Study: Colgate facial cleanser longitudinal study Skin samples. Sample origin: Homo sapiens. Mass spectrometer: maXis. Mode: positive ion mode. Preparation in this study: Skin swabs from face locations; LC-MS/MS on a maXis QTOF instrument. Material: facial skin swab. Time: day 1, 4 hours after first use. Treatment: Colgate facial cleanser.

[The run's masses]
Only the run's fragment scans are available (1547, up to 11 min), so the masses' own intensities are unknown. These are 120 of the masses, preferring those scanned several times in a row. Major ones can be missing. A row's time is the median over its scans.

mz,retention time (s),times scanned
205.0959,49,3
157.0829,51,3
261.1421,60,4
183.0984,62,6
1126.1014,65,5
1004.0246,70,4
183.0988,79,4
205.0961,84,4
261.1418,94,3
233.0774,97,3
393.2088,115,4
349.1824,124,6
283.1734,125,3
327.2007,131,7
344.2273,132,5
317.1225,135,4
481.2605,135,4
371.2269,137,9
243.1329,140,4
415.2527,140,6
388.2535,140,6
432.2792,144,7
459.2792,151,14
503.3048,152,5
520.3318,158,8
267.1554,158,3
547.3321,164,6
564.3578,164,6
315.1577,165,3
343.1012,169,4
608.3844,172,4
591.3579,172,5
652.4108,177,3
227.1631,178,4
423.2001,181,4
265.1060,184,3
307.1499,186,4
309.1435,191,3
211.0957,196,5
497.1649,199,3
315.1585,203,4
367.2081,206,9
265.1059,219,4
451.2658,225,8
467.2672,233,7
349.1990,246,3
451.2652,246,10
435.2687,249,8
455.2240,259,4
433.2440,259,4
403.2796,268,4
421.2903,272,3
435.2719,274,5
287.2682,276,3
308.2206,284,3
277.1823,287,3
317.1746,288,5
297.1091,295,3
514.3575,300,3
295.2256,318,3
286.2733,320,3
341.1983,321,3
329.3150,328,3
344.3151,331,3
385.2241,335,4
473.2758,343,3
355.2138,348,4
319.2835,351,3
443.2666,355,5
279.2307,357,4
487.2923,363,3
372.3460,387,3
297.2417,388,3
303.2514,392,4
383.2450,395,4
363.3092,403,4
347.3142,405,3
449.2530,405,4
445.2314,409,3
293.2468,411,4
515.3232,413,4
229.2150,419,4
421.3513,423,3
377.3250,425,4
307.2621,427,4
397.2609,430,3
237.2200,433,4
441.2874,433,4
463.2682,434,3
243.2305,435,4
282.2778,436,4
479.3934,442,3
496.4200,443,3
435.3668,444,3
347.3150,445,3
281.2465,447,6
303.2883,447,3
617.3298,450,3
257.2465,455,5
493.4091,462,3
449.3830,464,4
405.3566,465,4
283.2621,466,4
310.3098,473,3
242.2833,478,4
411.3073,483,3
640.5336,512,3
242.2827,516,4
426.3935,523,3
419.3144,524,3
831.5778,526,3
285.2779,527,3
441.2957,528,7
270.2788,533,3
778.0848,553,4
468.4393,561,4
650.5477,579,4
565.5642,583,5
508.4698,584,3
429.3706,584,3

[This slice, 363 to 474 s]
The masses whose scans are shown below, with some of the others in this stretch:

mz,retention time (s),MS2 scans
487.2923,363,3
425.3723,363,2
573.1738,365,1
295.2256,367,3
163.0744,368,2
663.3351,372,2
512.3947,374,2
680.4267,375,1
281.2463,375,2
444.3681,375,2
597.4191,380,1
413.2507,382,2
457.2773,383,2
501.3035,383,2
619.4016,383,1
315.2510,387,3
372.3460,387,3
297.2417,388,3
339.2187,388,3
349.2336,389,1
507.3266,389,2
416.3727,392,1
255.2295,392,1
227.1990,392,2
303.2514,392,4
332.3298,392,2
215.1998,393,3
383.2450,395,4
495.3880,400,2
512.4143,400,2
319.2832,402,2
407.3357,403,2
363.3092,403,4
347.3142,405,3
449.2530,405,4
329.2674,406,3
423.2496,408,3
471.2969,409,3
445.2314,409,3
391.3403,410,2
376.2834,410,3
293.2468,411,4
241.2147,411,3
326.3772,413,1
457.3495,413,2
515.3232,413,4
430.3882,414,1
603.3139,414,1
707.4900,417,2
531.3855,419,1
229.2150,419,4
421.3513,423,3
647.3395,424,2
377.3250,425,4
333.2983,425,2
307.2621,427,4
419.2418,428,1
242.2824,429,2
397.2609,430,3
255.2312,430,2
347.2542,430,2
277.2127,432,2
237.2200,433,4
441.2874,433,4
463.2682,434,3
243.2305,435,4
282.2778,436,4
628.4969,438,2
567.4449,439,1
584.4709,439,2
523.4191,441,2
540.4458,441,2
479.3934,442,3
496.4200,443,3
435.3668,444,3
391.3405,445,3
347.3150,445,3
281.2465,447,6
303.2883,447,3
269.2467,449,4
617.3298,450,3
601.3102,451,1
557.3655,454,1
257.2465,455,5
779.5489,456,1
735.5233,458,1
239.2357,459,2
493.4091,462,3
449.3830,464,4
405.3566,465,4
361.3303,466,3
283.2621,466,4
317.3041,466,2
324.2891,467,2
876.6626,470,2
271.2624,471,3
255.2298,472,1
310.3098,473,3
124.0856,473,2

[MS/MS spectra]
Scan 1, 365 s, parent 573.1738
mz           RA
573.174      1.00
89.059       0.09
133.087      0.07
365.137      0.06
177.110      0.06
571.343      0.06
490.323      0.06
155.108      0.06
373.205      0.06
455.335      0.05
Ion formula probably C30H30NaO10+. Another ion of the same compound would help confirm this.

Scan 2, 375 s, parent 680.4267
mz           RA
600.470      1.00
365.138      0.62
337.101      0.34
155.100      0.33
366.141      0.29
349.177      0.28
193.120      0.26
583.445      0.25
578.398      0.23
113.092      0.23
Ion formula probably C30H66NO13S+. Another ion of the same compound would help confirm this.

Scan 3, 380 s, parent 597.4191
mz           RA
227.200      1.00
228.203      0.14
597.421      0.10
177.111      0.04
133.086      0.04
Likely CCCCCCCCCCCC(=O)OCCOCCOCCOCCOCCOCCOCCOCCOCCO or a close isomer (C30H60O11, [M+H]+).
Assigned peaks:
177.111 C8H17O4+
227.200 C14H27O2+
597.421 C30H61O11+ (precursor)

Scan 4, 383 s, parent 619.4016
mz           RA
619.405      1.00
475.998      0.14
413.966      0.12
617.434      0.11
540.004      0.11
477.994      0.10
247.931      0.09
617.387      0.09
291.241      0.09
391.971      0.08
Elutes with scan 3, and together they fit one molecule, C30H60O11, as [M+H]+ there and [M+Na]+ here. That would make the ion C30H60NaO11+.

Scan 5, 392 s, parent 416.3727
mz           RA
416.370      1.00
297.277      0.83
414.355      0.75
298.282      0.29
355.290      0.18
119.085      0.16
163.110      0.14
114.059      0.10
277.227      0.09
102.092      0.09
Ion formula probably C24H50NO4+.

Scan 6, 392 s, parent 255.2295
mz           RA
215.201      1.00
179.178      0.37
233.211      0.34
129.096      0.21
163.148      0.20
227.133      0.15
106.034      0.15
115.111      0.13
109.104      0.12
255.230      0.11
Ion formula probably C16H31O2+. This scan alone may not settle the call. Much of the strong signal is not assigned to this ion.

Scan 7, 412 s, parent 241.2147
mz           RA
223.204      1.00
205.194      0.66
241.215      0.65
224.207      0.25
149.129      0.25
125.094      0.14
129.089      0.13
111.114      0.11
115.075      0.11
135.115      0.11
Likely formula C15H28O2 ([M+H]+, ion C15H29O2+). This scan alone may not settle the call.
Assigned peaks:
115.075 C6H11O2+
205.194 C15H25+ (loss of 2 H2O)
223.204 C15H27O+ (loss of H2O)
241.215 C15H29O2+ (precursor)

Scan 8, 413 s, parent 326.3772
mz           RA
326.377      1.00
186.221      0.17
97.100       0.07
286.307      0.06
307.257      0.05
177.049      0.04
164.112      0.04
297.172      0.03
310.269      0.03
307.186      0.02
[M]+ of C22H48N; a weak lead is Didecyl-dimethylammonium, CCCCCCCCCC[N+](C)(C)CCCCCCCCCC or something close to it.

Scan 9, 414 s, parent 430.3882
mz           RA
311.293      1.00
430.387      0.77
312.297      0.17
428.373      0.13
[M]+ of C25H52NO4; a weak lead is bis(2-hydroxyethyl)-methyl-(2-octadecanoyloxyethyl)azanium, CCCCCCCCCCCCCCCCCC(=O)OCC[N+](C)(CCO)CCO or something close to it.
Assigned peaks:
311.293 C20H39O2+
430.387 C25H52NO4+ (precursor)

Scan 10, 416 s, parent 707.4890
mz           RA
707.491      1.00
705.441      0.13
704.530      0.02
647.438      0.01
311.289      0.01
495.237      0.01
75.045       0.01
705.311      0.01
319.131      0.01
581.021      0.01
Ion formula C35H72NaO12+; adduct and structure open. Another ion of the same compound would help confirm this.

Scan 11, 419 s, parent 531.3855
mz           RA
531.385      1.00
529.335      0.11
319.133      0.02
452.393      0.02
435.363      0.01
Ion formula C27H56NaO8+; adduct and structure open. Another ion of the same compound would help confirm this.

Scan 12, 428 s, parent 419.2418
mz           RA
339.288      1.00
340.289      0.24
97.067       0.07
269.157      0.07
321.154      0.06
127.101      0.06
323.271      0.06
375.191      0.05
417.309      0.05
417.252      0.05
Likely formula C19H40O6S ([M+Na]+, ion C19H40NaO6S+). This scan alone may not settle the call.
Assigned peaks:
339.288 C19H40NaO3+ (loss of SO3)
Chance of each structure for C19H40O6S [M+Na]+:
2-(2-pentadecoxyethoxy)ethyl hydrogen sulfate, CCCCCCCCCCCCCCCOCCOCCOS(=O)(=O)O: 18%
1,3-bis(2-ethylhexoxy)propan-2-yl hydrogen sulfate, CCCCC(CC)COCC(COCC(CC)CCCC)OS(=O)(=O)O: 6%
[(2R)-3-hexadecoxy-2-hydroxypropyl] hydrogen sulfate, CCCCCCCCCCCCCCCCOCC(O)COS(=O)(=O)O: 5%
1,3-bis(6-methylheptoxy)propan-2-yl hydrogen sulfate, CC(C)CCCCCOCC(COCCCCCC(C)C)OS(=O)(=O)O: 5%
none of these: 66%

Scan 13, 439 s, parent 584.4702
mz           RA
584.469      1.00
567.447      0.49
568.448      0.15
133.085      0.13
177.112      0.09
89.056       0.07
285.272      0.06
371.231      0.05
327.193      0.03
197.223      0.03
[M+NH4]+ of C30H62O9; a weak lead is CCCCCCCCCCCCCCOCCOCCOCCOCCOCCOCCOCCOCCO or something close to it. This scan alone may not settle the call.
Assigned peaks:
133.085 C6H13O3+
177.112 C8H17O4+
567.447 C30H63O9+ (loss of NH3)
584.469 C30H66NO9+ (precursor)

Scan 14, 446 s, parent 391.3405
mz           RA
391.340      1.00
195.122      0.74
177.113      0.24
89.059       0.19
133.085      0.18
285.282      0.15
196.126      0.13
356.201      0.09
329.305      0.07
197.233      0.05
Likely formula C22H46O5 ([M+H]+, ion C22H47O5+). This scan alone may not settle the call.
Assigned peaks:
195.122 C8H19O5+
329.305 C20H41O3+ (loss of C2H6O2)
391.340 C22H47O5+ (precursor)
Chance of each structure for C22H46O5 [M+H]+:
2-[2-[2-(2-tetradecoxyethoxy)ethoxy]ethoxy]ethanol, CCCCCCCCCCCCCCOCCOCCOCCOCCO: 47%
none of these: 53%

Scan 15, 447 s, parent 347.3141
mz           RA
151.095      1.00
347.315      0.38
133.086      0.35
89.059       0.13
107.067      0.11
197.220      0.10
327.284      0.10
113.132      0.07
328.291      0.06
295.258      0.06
Ion formula C20H43O4+; adduct and structure open. This scan alone may not settle the call. Much of the strong signal is not assigned to this ion.

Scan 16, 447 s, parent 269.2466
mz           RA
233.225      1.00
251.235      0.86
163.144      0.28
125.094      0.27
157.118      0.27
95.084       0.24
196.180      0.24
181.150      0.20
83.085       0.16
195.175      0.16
Likely formula C17H32O2 ([M+H]+, ion C17H33O2+).
Assigned peaks:
83.085 C6H11+
95.084 C7H11+
195.175 C13H23O+ (loss of C4H10O)
233.225 C17H29+ (loss of 2 H2O)
251.235 C17H31O+ (loss of H2O)
Chance of each structure for C17H32O2 [M+H]+:
11-heptyl-oxacycloundecan-2-one, CCCCCCCC1CCCCCCCCC(=O)O1: 14%
15-propyl-oxacyclopentadecan-2-one, CCCC1CCCCCCCCCCCCC(=O)O1: 3%
none of these: 83%

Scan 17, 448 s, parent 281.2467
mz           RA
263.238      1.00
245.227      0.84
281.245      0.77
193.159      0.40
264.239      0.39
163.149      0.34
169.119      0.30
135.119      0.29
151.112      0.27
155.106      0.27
Ion formula C18H33O2+; adduct and structure open.

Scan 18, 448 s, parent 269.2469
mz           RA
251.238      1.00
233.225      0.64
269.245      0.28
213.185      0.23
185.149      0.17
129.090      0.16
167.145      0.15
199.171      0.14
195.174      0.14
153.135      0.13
Likely formula C17H32O2 ([M+H]+, ion C17H33O2+).
Assigned peaks:
129.090 C7H13O2+
195.174 C13H23O+ (loss of C4H10O)
213.185 C13H25O2+ (loss of C4H8)
233.225 C17H29+ (loss of 2 H2O)
251.238 C17H31O+ (loss of H2O)
269.245 C17H33O2+ (precursor)
Chance of each structure for C17H32O2 [M+H]+:
8-decyloxocan-2-one, CCCCCCCCCCC1CCCCCC(=O)O1: 15%
none of these: 85%

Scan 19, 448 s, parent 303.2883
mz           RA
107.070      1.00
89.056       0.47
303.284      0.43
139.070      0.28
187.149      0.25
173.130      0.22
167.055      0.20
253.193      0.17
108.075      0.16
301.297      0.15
Ion formula probably C18H39O3+.

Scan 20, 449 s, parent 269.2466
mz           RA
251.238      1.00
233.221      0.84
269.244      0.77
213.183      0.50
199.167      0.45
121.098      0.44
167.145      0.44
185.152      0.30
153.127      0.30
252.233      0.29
Neutral losses: C4H8 to 213.183. No confident formula. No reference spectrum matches.

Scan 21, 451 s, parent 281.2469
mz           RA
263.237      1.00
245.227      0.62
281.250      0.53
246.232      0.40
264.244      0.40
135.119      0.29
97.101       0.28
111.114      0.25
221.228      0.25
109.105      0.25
Neutral losses: H2O to 263.237, 2 H2O to 245.227. Tentative formulas, best first: C18H33O2+ 0.89. Top candidate: [M+H]+ of C18H32O2. Under C18H33O2+: assigned ions: 263.237 C18H31O+, 245.227 C18H29+, 97.101 C7H13+. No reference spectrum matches.

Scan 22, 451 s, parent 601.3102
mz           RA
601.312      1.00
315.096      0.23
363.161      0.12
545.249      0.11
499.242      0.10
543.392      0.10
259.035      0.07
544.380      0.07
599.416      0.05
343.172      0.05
Likely formula C28H51O10P ([M+Na]+, ion C28H51NaO10P+). This scan alone may not settle the call.
Assigned peaks:
343.172 C15H28NaO7+
545.249 C24H43NaO10P+ (loss of C4H8)
601.312 C28H51NaO10P+ (precursor)

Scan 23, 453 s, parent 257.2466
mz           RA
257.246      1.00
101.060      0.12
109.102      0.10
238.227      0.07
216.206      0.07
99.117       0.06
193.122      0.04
Likely formula C16H32O2 ([M+H]+, ion C16H33O2+).
Assigned peaks:
99.117 C7H15+
101.060 C5H9O2+
109.102 C8H13+
257.246 C16H33O2+ (precursor)

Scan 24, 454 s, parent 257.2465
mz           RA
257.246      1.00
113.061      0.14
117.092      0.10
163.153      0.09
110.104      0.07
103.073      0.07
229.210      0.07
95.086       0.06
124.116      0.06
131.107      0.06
Likely formula C16H32O2 ([M+H]+, ion C16H33O2+).

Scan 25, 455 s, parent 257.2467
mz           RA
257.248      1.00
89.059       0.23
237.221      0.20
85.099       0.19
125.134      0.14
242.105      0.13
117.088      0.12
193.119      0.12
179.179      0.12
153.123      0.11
Likely formula C16H32O2 ([M+H]+, ion C16H33O2+).

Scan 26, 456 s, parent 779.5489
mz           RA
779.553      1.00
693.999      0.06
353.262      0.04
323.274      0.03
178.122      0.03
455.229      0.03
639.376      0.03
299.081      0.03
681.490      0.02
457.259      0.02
Ion formula probably C39H80NaO13+. Another ion of the same compound would help confirm this.

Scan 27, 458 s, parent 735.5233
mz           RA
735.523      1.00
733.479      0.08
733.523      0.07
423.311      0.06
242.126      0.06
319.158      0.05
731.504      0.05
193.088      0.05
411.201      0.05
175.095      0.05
Ion formula probably C37H76NaO12+. Another ion of the same compound would help confirm this.

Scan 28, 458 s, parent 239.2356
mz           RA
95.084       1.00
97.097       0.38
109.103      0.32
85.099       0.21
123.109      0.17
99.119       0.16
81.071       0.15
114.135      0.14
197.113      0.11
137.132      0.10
Ion formula C16H31O+; adduct and structure open. This scan alone may not settle the call. Much of the strong signal is not assigned to this ion.

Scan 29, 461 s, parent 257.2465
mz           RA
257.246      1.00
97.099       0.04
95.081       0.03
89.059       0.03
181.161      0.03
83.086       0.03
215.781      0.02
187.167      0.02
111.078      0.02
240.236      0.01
Likely formula C16H32O2 ([M+H]+, ion C16H33O2+).

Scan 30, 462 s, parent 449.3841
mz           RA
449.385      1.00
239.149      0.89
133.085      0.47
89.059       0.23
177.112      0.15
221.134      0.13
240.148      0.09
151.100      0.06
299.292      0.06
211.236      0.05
[M+H]+ of C25H52O6; a weak lead is CCCCCCCCCCCCCCCOCCOCCOCCOCCOCCO or something close to it.
Assigned peaks:
239.149 C10H23O6+
299.292 C19H39O2+
449.385 C25H53O6+ (precursor)

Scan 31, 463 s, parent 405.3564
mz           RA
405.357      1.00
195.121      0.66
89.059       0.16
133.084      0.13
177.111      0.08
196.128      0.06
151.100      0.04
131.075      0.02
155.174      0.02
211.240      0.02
[M+H]+ of C23H48O5; a weak lead is 2-[2-[2-(2-pentadecoxyethoxy)ethoxy]ethoxy]ethanol, CCCCCCCCCCCCCCCOCCOCCOCCOCCO or something close to it. This scan alone may not settle the call.
Assigned peaks:
195.121 C8H19O5+
405.357 C23H49O5+ (precursor)

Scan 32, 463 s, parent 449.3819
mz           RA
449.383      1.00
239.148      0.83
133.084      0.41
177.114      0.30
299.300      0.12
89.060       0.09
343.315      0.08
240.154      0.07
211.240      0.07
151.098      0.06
Likely formula C25H52O6 ([M+H]+, ion C25H53O6+). This scan alone may not settle the call.
Assigned peaks:
211.240 C15H31+
239.148 C10H23O6+
449.383 C25H53O6+ (precursor)
Chance of each structure for C25H52O6 [M+H]+:
CCCCCCCCCCCCCCCOCCOCCOCCOCCOCCO: 31%
CCCCCCCCOCCOCCOCCOCCOCCOCCCCCCC: 6%
CCCCCCCCCCOCCOCCOCCOCCOCCOCCCCC: 5%
none of these: 58%

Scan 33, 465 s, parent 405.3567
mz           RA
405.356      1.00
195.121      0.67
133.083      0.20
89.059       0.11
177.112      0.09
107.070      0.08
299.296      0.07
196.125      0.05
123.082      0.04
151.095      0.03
[M+H]+ of C23H48O5; a weak lead is 2-[2-[2-(2-pentadecoxyethoxy)ethoxy]ethoxy]ethanol, CCCCCCCCCCCCCCCOCCOCCOCCOCCO or something close to it.
Assigned peaks:
107.070 C4H11O3+
195.121 C8H19O5+
299.296 C19H39O2+
405.356 C23H49O5+ (precursor)

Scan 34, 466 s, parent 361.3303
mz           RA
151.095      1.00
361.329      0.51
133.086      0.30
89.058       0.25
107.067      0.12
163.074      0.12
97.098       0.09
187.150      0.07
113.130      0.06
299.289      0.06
Ion formula probably C21H45O4+. This scan alone may not settle the call. Much of the strong signal is not assigned to this ion.

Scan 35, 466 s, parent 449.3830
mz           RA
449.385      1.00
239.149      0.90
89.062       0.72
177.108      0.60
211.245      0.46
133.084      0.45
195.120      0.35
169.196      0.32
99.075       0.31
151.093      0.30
Likely formula C25H52O6 ([M+H]+, ion C25H53O6+). Much of the strong signal is not assigned to this ion.

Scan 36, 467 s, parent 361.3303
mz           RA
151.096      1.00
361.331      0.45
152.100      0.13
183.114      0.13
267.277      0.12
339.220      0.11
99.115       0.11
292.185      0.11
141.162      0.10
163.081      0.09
Likely 2-[2-(2-pentadecoxyethoxy)ethoxy]ethanol, CCCCCCCCCCCCCCCOCCOCCOCCO or a close isomer (C21H44O4, [M+H]+).
Assigned peaks:
99.115 C7H15+
151.096 C6H15O4+
361.331 C21H45O4+ (precursor)

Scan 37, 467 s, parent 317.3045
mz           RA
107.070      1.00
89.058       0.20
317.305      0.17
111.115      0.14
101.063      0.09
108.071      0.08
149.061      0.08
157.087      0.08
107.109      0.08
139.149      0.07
Likely formula C19H40O3 ([M+H]+, ion C19H41O3+). This scan alone may not settle the call.
Assigned peaks:
107.070 C4H11O3+
317.305 C19H41O3+ (precursor)
Chance of each structure for C19H40O3 [M+H]+:
2-(2-pentadecoxyethoxy)ethanol, CCCCCCCCCCCCCCCOCCOCCO: 24%
2-[2-(3,7,11-trimethyldodecoxy)ethoxy]ethanol, CC(C)CCCC(C)CCCC(C)CCOCCOCCO: 6%
CC(C)CCCCCCCCCCCCOCCOCCO (in silico): 3%
none of these: 67%

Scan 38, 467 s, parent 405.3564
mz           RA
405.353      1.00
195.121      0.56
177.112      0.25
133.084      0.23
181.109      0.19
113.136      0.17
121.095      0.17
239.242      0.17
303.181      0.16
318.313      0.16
Likely formula C23H48O5 ([M+H]+, ion C23H49O5+). Much of the strong signal is not assigned to this ion.

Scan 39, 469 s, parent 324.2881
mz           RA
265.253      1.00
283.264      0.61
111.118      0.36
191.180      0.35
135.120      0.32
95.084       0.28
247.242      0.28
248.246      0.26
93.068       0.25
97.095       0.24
Ion formula probably C20H38NO2+.
Assigned peaks:
93.068 C7H9+
111.118 C8H15+
191.180 C14H23+
247.242 C18H31+ (loss of C2H7NO2)
265.253 C18H33O+ (loss of C2H5NO)
283.264 C18H35O2+ (loss of C2H3N)

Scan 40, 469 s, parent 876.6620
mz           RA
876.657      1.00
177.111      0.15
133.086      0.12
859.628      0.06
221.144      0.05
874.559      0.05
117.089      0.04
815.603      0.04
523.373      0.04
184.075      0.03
Ion formula C44H94NO15+; adduct and structure open. This scan alone may not settle the call.
Assigned peaks:
133.086 C6H13O3+
177.111 C8H17O4+
184.075 C12H10NO+
815.603 C42H87O14+ (loss of C2H7NO)
859.628 C44H91O15+ (loss of NH3)
876.657 C44H94NO15+ (precursor)

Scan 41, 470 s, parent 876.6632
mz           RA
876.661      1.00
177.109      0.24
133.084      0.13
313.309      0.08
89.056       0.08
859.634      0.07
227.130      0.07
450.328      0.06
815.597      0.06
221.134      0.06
Ion formula C44H94NO15+; adduct and structure open. This scan alone may not settle the call.

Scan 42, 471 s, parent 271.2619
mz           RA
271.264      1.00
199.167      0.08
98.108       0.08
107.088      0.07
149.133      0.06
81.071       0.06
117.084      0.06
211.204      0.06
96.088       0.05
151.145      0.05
Ion formula probably C17H35O2+.

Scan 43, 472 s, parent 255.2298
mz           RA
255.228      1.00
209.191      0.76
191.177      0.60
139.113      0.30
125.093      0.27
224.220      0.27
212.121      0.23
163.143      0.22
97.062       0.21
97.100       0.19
By mass alone: 97.100 C7H13+. No confident formula. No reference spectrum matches.

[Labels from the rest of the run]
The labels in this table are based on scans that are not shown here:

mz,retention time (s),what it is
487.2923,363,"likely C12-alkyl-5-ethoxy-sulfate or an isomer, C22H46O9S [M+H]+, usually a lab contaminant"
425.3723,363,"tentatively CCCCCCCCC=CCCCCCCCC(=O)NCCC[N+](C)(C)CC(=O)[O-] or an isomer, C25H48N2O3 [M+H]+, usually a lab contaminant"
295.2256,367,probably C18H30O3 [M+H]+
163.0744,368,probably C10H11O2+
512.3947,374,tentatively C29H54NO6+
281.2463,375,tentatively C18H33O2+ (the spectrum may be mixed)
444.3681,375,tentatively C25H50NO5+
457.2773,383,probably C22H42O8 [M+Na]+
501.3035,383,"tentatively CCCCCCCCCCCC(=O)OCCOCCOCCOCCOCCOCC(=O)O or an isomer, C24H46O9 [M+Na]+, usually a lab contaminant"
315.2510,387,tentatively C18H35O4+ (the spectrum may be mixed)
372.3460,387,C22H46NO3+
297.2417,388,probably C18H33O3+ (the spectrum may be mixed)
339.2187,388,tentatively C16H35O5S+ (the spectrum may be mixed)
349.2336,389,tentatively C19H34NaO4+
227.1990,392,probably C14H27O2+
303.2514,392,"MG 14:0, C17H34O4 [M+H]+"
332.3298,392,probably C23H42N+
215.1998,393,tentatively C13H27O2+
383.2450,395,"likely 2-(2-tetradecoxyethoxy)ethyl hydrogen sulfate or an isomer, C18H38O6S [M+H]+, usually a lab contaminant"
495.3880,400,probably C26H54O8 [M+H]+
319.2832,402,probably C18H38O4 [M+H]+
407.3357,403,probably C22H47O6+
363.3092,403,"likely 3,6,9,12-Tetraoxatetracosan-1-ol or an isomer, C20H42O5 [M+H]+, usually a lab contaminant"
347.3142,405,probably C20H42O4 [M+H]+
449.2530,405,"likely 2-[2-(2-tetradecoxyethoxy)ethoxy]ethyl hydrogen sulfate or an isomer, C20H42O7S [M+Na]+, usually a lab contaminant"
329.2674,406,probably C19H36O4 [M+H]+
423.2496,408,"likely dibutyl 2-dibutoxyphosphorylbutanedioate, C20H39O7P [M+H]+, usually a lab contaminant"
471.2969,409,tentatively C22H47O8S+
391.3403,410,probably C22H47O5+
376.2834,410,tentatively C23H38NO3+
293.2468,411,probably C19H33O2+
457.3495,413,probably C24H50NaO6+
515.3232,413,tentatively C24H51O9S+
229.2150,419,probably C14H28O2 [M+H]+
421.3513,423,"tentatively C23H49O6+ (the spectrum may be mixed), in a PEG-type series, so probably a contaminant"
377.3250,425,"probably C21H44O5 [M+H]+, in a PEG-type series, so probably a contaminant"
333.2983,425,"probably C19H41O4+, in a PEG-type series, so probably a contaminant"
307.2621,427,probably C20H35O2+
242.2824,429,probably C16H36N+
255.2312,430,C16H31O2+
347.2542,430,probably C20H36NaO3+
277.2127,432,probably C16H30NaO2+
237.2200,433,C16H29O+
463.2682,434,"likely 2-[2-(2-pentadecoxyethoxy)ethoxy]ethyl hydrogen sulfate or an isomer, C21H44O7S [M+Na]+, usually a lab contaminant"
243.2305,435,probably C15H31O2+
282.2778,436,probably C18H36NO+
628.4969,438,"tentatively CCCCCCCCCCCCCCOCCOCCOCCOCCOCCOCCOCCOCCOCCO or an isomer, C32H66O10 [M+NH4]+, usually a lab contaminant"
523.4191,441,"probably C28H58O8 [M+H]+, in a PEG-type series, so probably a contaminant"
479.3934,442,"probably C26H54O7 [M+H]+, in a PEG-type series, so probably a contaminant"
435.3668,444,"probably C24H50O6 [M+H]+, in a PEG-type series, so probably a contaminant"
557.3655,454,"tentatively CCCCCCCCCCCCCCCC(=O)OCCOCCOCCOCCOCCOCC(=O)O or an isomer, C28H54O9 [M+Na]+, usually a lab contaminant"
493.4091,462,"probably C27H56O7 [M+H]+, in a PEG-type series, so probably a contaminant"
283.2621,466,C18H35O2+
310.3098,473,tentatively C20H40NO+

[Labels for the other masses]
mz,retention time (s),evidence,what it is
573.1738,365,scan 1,tentatively C30H30NaO10+
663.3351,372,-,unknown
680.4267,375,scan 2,tentatively C30H66NO13S+
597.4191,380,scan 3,"likely CCCCCCCCCCCC(=O)OCCOCCOCCOCCOCCOCCOCCOCCOCCO or an isomer, C30H60O11 [M+H]+, usually a lab contaminant"
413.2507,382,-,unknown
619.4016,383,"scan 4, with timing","probably [M+Na]+ of the molecule that gives 597.4191 (likely CCCCCCCCCCCC(=O)OCCOCCOCCOCCOCCOCCOCCOCCOCCO or an isomer), usually a lab contaminant"
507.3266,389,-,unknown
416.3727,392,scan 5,tentatively C24H50NO4+
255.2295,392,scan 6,tentatively C16H31O2+ (the spectrum may be mixed)
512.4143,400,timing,probably [M+NH4]+ of the molecule that gives 495.3880 (C26H54O8)
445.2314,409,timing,"probably [M+Na]+ of the molecule that gives 423.2496 (likely dibutyl 2-dibutoxyphosphorylbutanedioate), usually a lab contaminant"
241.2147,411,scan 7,probably C15H28O2 [M+H]+
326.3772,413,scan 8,"tentatively Didecyl-dimethylammonium or an isomer, C22H48N [M]+, usually a lab contaminant"
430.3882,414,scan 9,"tentatively bis(2-hydroxyethyl)-methyl-(2-octadecanoyloxyethyl)azanium or an isomer, C25H52NO4 [M]+, usually a lab contaminant"
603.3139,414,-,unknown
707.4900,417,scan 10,probably C35H72NaO12+
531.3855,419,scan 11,probably C27H56NaO8+
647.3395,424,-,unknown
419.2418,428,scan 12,probably C19H40O6S [M+Na]+
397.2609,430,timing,probably [M+H]+ of the molecule that gives 419.2418 (C19H40O6S)
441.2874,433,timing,"probably [M+H]+ of the molecule that gives 463.2682 (C21H44O7S), usually a lab contaminant"
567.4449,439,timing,"probably [M+H]+ of the molecule that gives 584.4709 (tentatively CCCCCCCCCCCCCCOCCOCCOCCOCCOCCOCCOCCOCCO or an isomer), usually a lab contaminant"
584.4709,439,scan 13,"tentatively CCCCCCCCCCCCCCOCCOCCOCCOCCOCCOCCOCCOCCO or an isomer, C30H62O9 [M+NH4]+, usually a lab contaminant"
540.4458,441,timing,"probably [M+NH4]+ of the molecule that gives 523.4191 (C28H58O8), in a PEG-type series, so probably a contaminant"
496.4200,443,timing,"probably [M+NH4]+ of the molecule that gives 479.3934 (C26H54O7), in a PEG-type series, so probably a contaminant"
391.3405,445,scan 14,"probably C22H46O5 [M+H]+, in a PEG-type series, so probably a contaminant"
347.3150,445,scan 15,"probably C20H43O4+ (the spectrum may be mixed), in a PEG-type series, so probably a contaminant"
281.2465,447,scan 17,probably C18H33O2+
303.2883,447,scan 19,"tentatively C18H39O3+, in a PEG-type series, so probably a contaminant"
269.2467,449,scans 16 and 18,probably C17H32O2 [M+H]+
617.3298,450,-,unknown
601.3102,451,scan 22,probably C28H51O10P [M+Na]+
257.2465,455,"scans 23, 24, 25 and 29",probably C16H32O2 [M+H]+
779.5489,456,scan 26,tentatively C39H80NaO13+
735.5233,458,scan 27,tentatively C37H76NaO12+
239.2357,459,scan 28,probably C16H31O+ (the spectrum may be mixed)
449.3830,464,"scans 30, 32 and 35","tentatively CCCCCCCCCCCCCCCOCCOCCOCCOCCOCCO or an isomer, C25H52O6 [M+H]+, usually a lab contaminant"
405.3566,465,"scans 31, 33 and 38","tentatively 2-[2-[2-(2-pentadecoxyethoxy)ethoxy]ethoxy]ethanol or an isomer, C23H48O5 [M+H]+, usually a lab contaminant"
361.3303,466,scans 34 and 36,"likely 2-[2-(2-pentadecoxyethoxy)ethoxy]ethanol or an isomer, C21H44O4 [M+H]+, usually a lab contaminant"
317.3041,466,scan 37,"probably C19H40O3 [M+H]+, in a PEG-type series, so probably a contaminant"
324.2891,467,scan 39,tentatively C20H38NO2+
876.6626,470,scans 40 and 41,probably C44H94NO15+
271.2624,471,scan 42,tentatively C17H35O2+
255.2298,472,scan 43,unknown
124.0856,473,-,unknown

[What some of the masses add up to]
- At 380 s, 2 masses probably come from one molecule, likely CCCCCCCCCCCC(=O)OCCOCCOCCOCCOCCOCCOCCOCCOCCO or an isomer (C30H60O11), usually a lab contaminant: 597.4191 [M+H]+ and 619.4016 [M+Na]+.
- At 400 s, 2 masses probably come from one molecule, C26H54O8: 495.3880 [M+H]+ and 512.4143 [M+NH4]+.
- At 408 s, 2 masses probably come from one molecule, likely dibutyl 2-dibutoxyphosphorylbutanedioate (C20H39O7P), usually a lab contaminant: 423.2496 [M+H]+ and 445.2314 [M+Na]+.
- At 428 s, 2 masses probably come from one molecule, C19H40O6S: 419.2418 [M+Na]+ and 397.2609 [M+H]+.
- At 434 s, 2 masses probably come from one molecule, likely 2-[2-(2-pentadecoxyethoxy)ethoxy]ethyl hydrogen sulfate or an isomer (C21H44O7S), usually a lab contaminant: 463.2682 [M+Na]+ and 441.2874 [M+H]+.
- At 439 s, 2 masses probably come from one molecule, tentatively CCCCCCCCCCCCCCOCCOCCOCCOCCOCCOCCOCCOCCO or an isomer (C30H62O9), usually a lab contaminant: 584.4709 [M+NH4]+ and 567.4449 [M+H]+.
- At 441 s, 2 masses probably come from one molecule, C28H58O8, in a PEG-type series, so probably a contaminant: 523.4191 [M+H]+ and 540.4458 [M+NH4]+.
- At 442 s, 2 masses probably come from one molecule, C26H54O7, in a PEG-type series, so probably a contaminant: 479.3934 [M+H]+ and 496.4200 [M+NH4]+.